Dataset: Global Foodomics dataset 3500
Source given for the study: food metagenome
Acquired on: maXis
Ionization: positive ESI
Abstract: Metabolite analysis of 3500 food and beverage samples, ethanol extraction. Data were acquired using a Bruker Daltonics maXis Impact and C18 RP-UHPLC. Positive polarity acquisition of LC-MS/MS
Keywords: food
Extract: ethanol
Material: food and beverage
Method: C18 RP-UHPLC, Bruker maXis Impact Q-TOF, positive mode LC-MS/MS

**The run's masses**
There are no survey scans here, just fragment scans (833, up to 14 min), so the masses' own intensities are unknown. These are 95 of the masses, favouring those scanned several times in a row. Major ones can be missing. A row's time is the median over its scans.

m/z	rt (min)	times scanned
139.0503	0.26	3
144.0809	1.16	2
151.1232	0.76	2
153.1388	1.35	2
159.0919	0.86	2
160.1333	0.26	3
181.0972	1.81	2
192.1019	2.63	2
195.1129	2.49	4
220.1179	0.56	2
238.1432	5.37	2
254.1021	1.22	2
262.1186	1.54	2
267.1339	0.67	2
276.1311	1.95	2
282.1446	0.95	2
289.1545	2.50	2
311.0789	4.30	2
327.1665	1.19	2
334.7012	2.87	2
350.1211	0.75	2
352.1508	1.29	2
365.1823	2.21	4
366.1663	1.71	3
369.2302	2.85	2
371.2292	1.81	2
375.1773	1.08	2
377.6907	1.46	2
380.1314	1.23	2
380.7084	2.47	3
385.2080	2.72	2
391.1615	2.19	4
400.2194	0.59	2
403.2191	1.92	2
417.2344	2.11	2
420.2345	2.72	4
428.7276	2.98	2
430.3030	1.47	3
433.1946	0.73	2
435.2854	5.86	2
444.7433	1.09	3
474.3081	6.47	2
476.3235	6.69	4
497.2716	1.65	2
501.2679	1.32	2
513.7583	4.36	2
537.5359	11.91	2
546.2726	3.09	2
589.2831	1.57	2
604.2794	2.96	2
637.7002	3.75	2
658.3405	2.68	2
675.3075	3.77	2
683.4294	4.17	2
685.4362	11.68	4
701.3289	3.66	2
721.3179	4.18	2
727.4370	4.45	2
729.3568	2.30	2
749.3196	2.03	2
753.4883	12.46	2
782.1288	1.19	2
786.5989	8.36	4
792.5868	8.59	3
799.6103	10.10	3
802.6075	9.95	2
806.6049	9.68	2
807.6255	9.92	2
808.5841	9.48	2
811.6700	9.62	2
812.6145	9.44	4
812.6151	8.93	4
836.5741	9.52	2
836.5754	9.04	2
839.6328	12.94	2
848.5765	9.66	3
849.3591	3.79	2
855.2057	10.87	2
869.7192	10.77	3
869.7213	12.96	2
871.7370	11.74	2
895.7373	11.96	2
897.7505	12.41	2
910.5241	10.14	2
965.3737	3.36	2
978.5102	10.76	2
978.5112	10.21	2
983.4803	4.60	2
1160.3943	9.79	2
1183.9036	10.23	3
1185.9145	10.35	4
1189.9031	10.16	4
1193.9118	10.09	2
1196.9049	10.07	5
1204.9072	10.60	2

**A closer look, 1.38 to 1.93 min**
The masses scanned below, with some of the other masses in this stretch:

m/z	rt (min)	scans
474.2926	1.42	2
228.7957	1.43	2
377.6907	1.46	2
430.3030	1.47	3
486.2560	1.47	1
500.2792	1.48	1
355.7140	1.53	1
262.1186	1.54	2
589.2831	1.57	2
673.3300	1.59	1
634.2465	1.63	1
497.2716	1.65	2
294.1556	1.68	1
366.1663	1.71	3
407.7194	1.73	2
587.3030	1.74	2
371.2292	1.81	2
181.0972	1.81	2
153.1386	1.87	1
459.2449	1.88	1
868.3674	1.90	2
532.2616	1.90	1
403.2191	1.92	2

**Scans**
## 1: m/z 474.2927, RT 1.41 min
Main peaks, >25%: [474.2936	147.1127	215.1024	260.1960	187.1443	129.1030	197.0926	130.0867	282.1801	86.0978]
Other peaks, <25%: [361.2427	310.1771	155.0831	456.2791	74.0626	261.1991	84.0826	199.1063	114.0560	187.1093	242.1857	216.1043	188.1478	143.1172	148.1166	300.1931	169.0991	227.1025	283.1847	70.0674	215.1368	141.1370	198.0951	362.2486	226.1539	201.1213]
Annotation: Ion C21H40N5O7+, likely [M+H]+ of C21H39N5O7; structure open. (p = 0.98). Class: Carboxylic acids and derivatives.
Structure candidates for C21H39N5O7 [M+H]+, most likely first:
CC(=O)NC(C)C(=O)NC(C(=O)NC(CC(C)C)C(=O)NC(CCCCN)C(=O)O)C(C)O (in silico) (0.13)
not listed (0.87)
Peaks:
474.2936: C21H40N5O7+ (precursor)
310.1771: C15H24N3O4+ (C6H16N2O3 lost)
300.1931: C14H26N3O4+ (C7H14N2O3 lost)
227.1025: C10H15N2O4+
215.1024: C9H15N2O4+
199.1063: C7H13N5O2+•
197.0926: C9H13N2O3+
187.1443: C9H19N2O2+
147.1127: C6H15N2O2+
130.0867: C6H12NO2+
114.0560: C5H8NO2+

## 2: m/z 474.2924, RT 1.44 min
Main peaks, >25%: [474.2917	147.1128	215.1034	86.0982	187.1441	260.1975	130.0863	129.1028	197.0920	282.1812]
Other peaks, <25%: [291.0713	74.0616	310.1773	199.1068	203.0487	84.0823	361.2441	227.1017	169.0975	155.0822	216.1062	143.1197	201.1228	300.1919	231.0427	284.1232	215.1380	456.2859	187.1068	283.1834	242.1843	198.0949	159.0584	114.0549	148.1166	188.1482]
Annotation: Ion C21H40N5O7+, likely [M+H]+ of C21H39N5O7; structure open. (p = 0.97). Class: Carboxylic acids and derivatives.
Structure candidates for C21H39N5O7 [M+H]+, most likely first:
CC(=O)NC(C)C(=O)NC(C(=O)NC(CC(C)C)C(=O)NC(CCCCN)C(=O)O)C(C)O (in silico) (0.13)
not listed (0.87)
Peaks:
474.2917: C21H40N5O7+ (precursor)
361.2441: C16H33N4O5+ (C5H7NO2 lost)
310.1773: C15H24N3O4+ (C6H16N2O3 lost)
300.1919: C14H26N3O4+ (C7H14N2O3 lost)
282.1812: C14H24N3O3+ (C7H16N2O4 lost)
260.1975: C12H26N3O3+
227.1017: C8H13N5O3+•
215.1034: C9H15N2O4+
199.1068: C7H13N5O2+•
197.0920: C9H13N2O3+
187.1441: C9H19N2O2+
169.0975: C8H13N2O2+
155.0822: C7H11N2O2+
147.1128: C6H15N2O2+
130.0863: C6H12NO2+
114.0549: C5H8NO2+

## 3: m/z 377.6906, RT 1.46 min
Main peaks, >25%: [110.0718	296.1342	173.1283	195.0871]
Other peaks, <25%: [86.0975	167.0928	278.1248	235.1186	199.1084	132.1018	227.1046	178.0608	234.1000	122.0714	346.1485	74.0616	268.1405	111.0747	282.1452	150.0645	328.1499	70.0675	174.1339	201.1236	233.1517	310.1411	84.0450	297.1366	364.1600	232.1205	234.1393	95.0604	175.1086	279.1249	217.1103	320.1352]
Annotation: Fragments with one fitting formula: 122.0714 C6H8N3+, 110.0718 C5H8N3+. Commonly read as 110.0718 (histidine immonium), though other structures fit.

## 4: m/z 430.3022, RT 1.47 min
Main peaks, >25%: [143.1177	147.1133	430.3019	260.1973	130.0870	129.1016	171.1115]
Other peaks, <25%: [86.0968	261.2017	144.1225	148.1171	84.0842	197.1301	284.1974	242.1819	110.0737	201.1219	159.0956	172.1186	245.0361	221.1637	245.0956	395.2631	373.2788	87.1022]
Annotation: Best formula C20H39N5O5 as [M+H]+; not identified further.
Peaks:
430.3019: C20H40N5O5+ (precursor)
284.1974: C14H26N3O3+ (C6H14N2O2 lost)
260.1973: C12H26N3O3+ (C8H14N2O2 lost)
147.1133: C6H15N2O2+
143.1177: C7H15N2O+
130.0870: C6H12NO2+
86.0968: C5H12N+

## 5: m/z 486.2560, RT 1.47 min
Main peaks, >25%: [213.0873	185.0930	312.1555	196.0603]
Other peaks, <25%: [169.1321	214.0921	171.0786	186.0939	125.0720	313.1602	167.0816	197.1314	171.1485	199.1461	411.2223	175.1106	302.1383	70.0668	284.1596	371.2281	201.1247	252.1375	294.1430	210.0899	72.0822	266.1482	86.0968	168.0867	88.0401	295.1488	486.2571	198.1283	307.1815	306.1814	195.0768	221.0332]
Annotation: Ion C21H36N5O8+, likely [M+H]+ of C21H35N5O8; structure open. (p = 0.87).
Structure candidates for C21H35N5O8 [M+H]+, most likely first:
CC(C)C(NC(=O)C(NC(=O)C1CCCN1C(=O)C(N)CC(=O)O)C(C)C)C(=O)NCC(=O)O (in silico) (0.18)
not listed (0.82)
Peaks:
486.2571: C21H36N5O8+ (precursor)
371.2281: C17H31N4O5+ (C4H5NO3 lost)
312.1555: C14H22N3O5+ (C7H14N2O3 lost)
213.0873: C9H13N2O4+
201.1247: C9H17N2O3+
196.0603: C9H10NO4+
185.0930: C8H13N2O3+
171.0786: C10H9N3+•
167.0816: C8H11N2O2+
125.0720: C6H9N2O+
88.0401: C3H6NO2+
86.0968: C5H12N+

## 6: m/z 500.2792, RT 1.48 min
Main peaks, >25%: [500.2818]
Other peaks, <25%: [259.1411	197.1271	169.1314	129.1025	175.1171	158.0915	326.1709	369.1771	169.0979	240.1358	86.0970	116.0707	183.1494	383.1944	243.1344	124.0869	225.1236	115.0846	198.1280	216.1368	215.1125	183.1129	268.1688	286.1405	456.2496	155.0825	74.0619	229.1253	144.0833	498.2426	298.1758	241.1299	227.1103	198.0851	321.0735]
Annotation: Fragments with one fitting formula: 169.0979 C8H13N2O2+, 124.0869 C6H10N3+, 116.0707 C5H10NO2+, 86.0970 C5H12N+. Commonly read as 86.0970 (leucine or isoleucine immonium), though other structures fit.

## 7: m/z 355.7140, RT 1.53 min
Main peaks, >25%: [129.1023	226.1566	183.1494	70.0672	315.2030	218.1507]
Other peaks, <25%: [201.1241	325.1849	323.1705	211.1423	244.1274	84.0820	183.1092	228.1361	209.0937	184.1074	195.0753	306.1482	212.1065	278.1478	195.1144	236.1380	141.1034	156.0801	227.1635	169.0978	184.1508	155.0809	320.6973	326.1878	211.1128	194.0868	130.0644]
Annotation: No confident match or formula.

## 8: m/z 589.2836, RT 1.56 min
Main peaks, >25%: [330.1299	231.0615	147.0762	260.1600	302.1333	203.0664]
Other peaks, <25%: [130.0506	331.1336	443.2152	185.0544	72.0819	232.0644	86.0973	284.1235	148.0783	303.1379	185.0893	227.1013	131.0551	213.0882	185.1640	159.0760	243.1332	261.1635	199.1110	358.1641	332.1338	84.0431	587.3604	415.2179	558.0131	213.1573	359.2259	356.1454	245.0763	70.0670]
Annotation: Ion C24H41N6O11+, likely [M+H]+ of C24H40N6O11; structure open. (p = 0.98). Class: Carboxylic acids and derivatives.
Peaks:
443.2152: C19H31N4O8+ (C5H10N2O3 lost)
330.1299: C13H20N3O7+
231.0615: C8H11N2O6+
203.0664: C7H11N2O5+
159.0760: C6H11N2O3+
147.0762: C5H11N2O3+
130.0506: C5H8NO3+
86.0973: C5H12N+
72.0819: C4H10N+

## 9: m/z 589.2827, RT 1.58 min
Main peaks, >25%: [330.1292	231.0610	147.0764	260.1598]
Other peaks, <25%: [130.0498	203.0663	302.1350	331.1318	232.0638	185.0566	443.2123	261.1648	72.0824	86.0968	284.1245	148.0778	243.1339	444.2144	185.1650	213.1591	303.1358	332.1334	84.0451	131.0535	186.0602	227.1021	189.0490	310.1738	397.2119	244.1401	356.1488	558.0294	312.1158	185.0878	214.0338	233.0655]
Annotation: Ion C24H41N6O11+, likely [M+H]+ of C24H40N6O11; structure open. (p = 0.99). Class: Carboxylic acids and derivatives.
Peaks:
302.1350: C12H20N3O6+
284.1245: C12H18N3O5+
243.1339: C11H19N2O4+
231.0610: C8H11N2O6+
203.0663: C7H11N2O5+
185.1650: C10H21N2O+
147.0764: C5H11N2O3+
130.0498: C5H8NO3+
86.0968: C5H12N+

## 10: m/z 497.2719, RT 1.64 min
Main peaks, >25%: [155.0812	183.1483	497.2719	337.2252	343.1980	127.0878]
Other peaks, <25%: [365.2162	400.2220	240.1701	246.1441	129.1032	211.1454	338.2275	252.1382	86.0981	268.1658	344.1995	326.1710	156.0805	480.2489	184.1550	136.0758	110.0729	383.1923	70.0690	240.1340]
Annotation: Ion C22H37N6O7+, likely [M+H]+ of C22H36N6O7; structure open. (p = 0.99). Class: Polypeptides.
Peaks:
497.2719: C22H37N6O7+ (precursor)
383.1923: C17H27N4O6+ (C5H10N2O lost)
343.1980: C15H27N4O5+ (C7H10N2O2 lost)
337.2252: C17H29N4O3+ (C5H8N2O4 lost)
326.1710: C15H24N3O5+ (C7H13N3O2 lost)
268.1658: C13H22N3O3+
252.1382: C17H18NO+
240.1701: C10H20N6O+•
240.1340: C11H18N3O3+
211.1454: C11H19N2O2+
156.0805: C11H10N+
155.0812: C7H11N2O2+
136.0758: C8H10NO+
127.0878: C6H11N2O+

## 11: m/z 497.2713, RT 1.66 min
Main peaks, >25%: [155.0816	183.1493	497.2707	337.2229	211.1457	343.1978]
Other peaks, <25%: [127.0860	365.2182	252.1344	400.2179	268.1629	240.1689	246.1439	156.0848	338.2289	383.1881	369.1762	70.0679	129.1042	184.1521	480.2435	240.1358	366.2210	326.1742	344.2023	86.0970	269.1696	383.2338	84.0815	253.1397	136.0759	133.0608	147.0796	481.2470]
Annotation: Ion C22H37N6O7+, likely [M+H]+ of C22H36N6O7; structure open. (p = 0.99). Class: Polypeptides.
Peaks:
497.2707: C22H37N6O7+ (precursor)
369.1762: C16H25N4O6+ (C6H12N2O lost)
365.2182: C18H29N4O4+ (C4H8N2O3 lost)
343.1978: C15H27N4O5+ (C7H10N2O2 lost)
268.1629: C8H22N5O5+
252.1344: C12H18N3O3+
240.1689: C10H20N6O+•
183.1493: C10H19N2O+
155.0816: C7H11N2O2+
127.0860: C6H11N2O+
86.0970: C5H12N+

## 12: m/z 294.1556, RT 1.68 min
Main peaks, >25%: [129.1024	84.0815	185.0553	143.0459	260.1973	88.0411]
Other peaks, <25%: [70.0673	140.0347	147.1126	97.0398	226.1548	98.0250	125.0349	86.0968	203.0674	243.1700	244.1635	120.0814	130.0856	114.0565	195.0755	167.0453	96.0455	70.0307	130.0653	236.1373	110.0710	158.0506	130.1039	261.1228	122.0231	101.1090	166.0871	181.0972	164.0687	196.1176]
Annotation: Fragments with one fitting formula: 147.1126 C6H15N2O2+, 143.0459 C5H7N2O3+, 125.0349 C5H5N2O2+, 110.0710 C5H8N3+, 97.0398 C4H5N2O+, 86.0968 C5H12N+, 84.0815 C5H10N+. Commonly read as 84.0815 (lysine or pipecolate immonium), though other structures fit. Formula candidates: C13H20N5O3+, score 0.09.

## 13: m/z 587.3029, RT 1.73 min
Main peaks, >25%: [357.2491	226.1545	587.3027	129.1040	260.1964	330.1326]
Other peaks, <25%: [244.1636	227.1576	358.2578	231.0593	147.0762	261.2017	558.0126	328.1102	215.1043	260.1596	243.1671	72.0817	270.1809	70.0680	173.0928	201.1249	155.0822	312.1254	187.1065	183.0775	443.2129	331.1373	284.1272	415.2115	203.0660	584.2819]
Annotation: Fragments with one fitting formula: 173.0928 C7H13N2O3+, 155.0822 C7H11N2O2+, 147.0762 C5H11N2O3+.

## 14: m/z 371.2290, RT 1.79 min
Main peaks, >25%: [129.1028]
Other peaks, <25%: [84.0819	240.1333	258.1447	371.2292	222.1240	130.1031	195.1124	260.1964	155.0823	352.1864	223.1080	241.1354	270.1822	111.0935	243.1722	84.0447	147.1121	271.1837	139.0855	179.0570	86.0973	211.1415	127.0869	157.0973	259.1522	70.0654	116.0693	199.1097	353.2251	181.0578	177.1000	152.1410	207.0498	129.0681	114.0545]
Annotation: The ion is C17H31N4O5+. (p = 1.00).
Structure candidates, most likely first:
Glu-Lys-Leu, CC(C)CC(NC(=O)C(CCCCN)NC(=O)C(N)CCC(=O)O)C(=O)O as [M+H-H2O]+ (0.06)
CC(C)CC(NC(=O)C(CCCCN)NC(=O)C1CCC(=O)N1)C(=O)O as [M+H]+ (in silico) (0.04)
Glu-Lys-Ile, CCC(C)C(NC(=O)C(CCCCN)NC(=O)C(N)CCC(=O)O)C(=O)O as [M+H-H2O]+ (0.04)
not listed (0.86)
Peaks:
371.2292: C17H31N4O5+ (precursor)
260.1964: C12H26N3O3+ (C5H5NO2 lost)
258.1447: C11H20N3O4+ (C6H11NO lost)
222.1240: C11H16N3O2+ (C6H15NO3 lost)
195.1124: C10H15N2O2+ (C7H16N2O3 lost)
155.0823: C7H11N2O2+
84.0819: C5H10N+

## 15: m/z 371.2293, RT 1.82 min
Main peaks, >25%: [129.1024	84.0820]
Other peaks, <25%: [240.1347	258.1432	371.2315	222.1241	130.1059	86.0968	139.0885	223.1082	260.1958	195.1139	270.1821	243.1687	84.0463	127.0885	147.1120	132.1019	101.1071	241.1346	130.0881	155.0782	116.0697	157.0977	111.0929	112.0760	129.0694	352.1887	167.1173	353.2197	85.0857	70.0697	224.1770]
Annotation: The ion is C17H31N4O5+. (p = 1.00).
Structure candidates, most likely first:
Glu-Lys-Leu, CC(C)CC(NC(=O)C(CCCCN)NC(=O)C(N)CCC(=O)O)C(=O)O as [M+H-H2O]+ (0.06)
CC(C)CC(NC(=O)C(CCCCN)NC(=O)C1CCC(=O)N1)C(=O)O as [M+H]+ (in silico) (0.04)
Glu-Lys-Ile, CCC(C)C(NC(=O)C(CCCCN)NC(=O)C(N)CCC(=O)O)C(=O)O as [M+H-H2O]+ (0.04)
not listed (0.86)
Peaks:
371.2315: C17H31N4O5+ (precursor)
240.1347: C11H18N3O3+ (C6H13NO2 lost)
222.1241: C11H16N3O2+ (C6H15NO3 lost)
86.0968: C5H12N+

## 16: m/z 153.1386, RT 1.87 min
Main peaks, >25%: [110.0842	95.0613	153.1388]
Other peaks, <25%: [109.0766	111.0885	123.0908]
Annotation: The ion is C9H17N2+. (p = 1.00).
Peaks:
153.1388: C9H17N2+ (precursor)
109.0766: C6H9N2+ (C3H8 lost)
95.0613: C5H7N2+ (C4H10 lost)

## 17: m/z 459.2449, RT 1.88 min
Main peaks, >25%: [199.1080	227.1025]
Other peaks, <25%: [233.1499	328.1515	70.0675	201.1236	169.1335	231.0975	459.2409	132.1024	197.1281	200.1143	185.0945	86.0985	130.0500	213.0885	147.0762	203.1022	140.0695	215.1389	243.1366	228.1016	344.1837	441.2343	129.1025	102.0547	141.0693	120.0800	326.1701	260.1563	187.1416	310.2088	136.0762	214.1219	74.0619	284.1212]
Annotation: Ion C20H35N4O8+, likely [M+H]+ of C20H34N4O8; structure open. (p = 0.95). Class: Polypeptides.
Structure candidates for C20H34N4O8 [M+H]+, most likely first:
CCC(C)C(NC(=O)C(NC(=O)C(CCC(=O)O)NC(=O)C1CCCN1)C(C)O)C(=O)O (in silico) (0.07)
CC(C)CC(NC(=O)C(NC(=O)C(CCC(=O)O)NC(=O)C1CCCN1)C(C)O)C(=O)O (in silico) (0.06)
not listed (0.87)
Peaks:
459.2409: C20H35N4O8+ (precursor)
441.2343: C20H33N4O7+ (H2O lost)
328.1515: C14H22N3O6+ (C6H13NO2 lost)
233.1499: C10H21N2O4+
231.0975: C9H15N2O5+
228.1016: C14H14NO2+
227.1025: C10H15N2O4+
215.1389: C10H19N2O3+
203.1022: C8H15N2O4+
201.1236: C9H17N2O3+
199.1080: C9H15N2O3+
197.1281: C10H17N2O2+
185.0945: C11H11N3+•
169.1335: C9H17N2O+
147.0762: C5H11N2O3+
141.0693: C11H9+
132.1024: C6H14NO2+
130.0500: C5H8NO3+
102.0547: C4H8NO2+

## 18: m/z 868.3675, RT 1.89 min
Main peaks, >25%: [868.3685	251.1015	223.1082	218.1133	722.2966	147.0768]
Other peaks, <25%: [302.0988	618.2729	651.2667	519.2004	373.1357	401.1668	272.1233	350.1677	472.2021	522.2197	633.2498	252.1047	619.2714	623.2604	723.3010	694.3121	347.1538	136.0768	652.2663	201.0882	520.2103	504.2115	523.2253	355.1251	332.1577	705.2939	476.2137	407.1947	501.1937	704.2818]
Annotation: Fragments with one fitting formula: 147.0768 C5H11N2O3+.

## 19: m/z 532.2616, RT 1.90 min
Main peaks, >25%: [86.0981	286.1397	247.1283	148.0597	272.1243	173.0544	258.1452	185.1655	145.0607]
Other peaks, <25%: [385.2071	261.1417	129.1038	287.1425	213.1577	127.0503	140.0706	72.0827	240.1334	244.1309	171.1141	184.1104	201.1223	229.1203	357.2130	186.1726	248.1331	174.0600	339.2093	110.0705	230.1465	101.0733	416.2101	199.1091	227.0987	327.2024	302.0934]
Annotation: Best ion formula, uncertain: C22H38N5O10+. (p = 0.76).
Structure candidates for C22H37N5O10 [M+H]+, most likely first:
CC(C)CC(N)C(=O)NCC(=O)NC(CC(=O)O)C(=O)NC(C(=O)NC(CCC(=O)O)C(=O)O)C(C)C (in silico) (0.06)
CC(C)CC(N)C(=O)NC(CCC(=O)O)C(=O)NC(C(=O)NC(CC(=O)O)C(=O)NCC(=O)O)C(C)C (0.05)
not listed (0.89)
Peaks:
385.2071: C16H33O10+ (C6H5N5 lost)
286.1397: C12H20N3O5+
272.1243: C11H18N3O5+
258.1452: C11H20N3O4+
227.0987: C5H15N4O6+
199.1091: C9H15N2O3+
186.1726: C8H20N5+
185.1655: C10H21N2O+
171.1141: C8H15N2O2+
145.0607: C5H9N2O3+
140.0706: C7H10NO2+
127.0503: C5H7N2O2+

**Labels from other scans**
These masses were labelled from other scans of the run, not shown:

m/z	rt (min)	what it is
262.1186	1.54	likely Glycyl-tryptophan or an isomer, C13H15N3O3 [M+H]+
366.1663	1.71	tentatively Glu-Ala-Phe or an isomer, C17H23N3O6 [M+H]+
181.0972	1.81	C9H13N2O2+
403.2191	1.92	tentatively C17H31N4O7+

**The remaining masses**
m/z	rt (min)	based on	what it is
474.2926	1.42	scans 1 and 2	probably C21H39N5O7 [M+H]+
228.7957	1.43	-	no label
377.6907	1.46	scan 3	no label
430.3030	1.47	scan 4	probably C20H39N5O5 [M+H]+
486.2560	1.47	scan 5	probably C21H35N5O8 [M+H]+
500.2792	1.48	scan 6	no label
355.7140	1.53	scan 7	no label
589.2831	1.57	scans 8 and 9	probably C24H40N6O11 [M+H]+
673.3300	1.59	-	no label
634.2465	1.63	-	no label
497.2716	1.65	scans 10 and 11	probably C22H36N6O7 [M+H]+
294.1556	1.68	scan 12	no label
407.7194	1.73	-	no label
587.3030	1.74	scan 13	no label
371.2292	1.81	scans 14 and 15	C17H31N4O5+
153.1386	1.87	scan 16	C9H17N2+
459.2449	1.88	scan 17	probably C20H34N4O8 [M+H]+
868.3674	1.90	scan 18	no label
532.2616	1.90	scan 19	tentatively C22H38N5O10+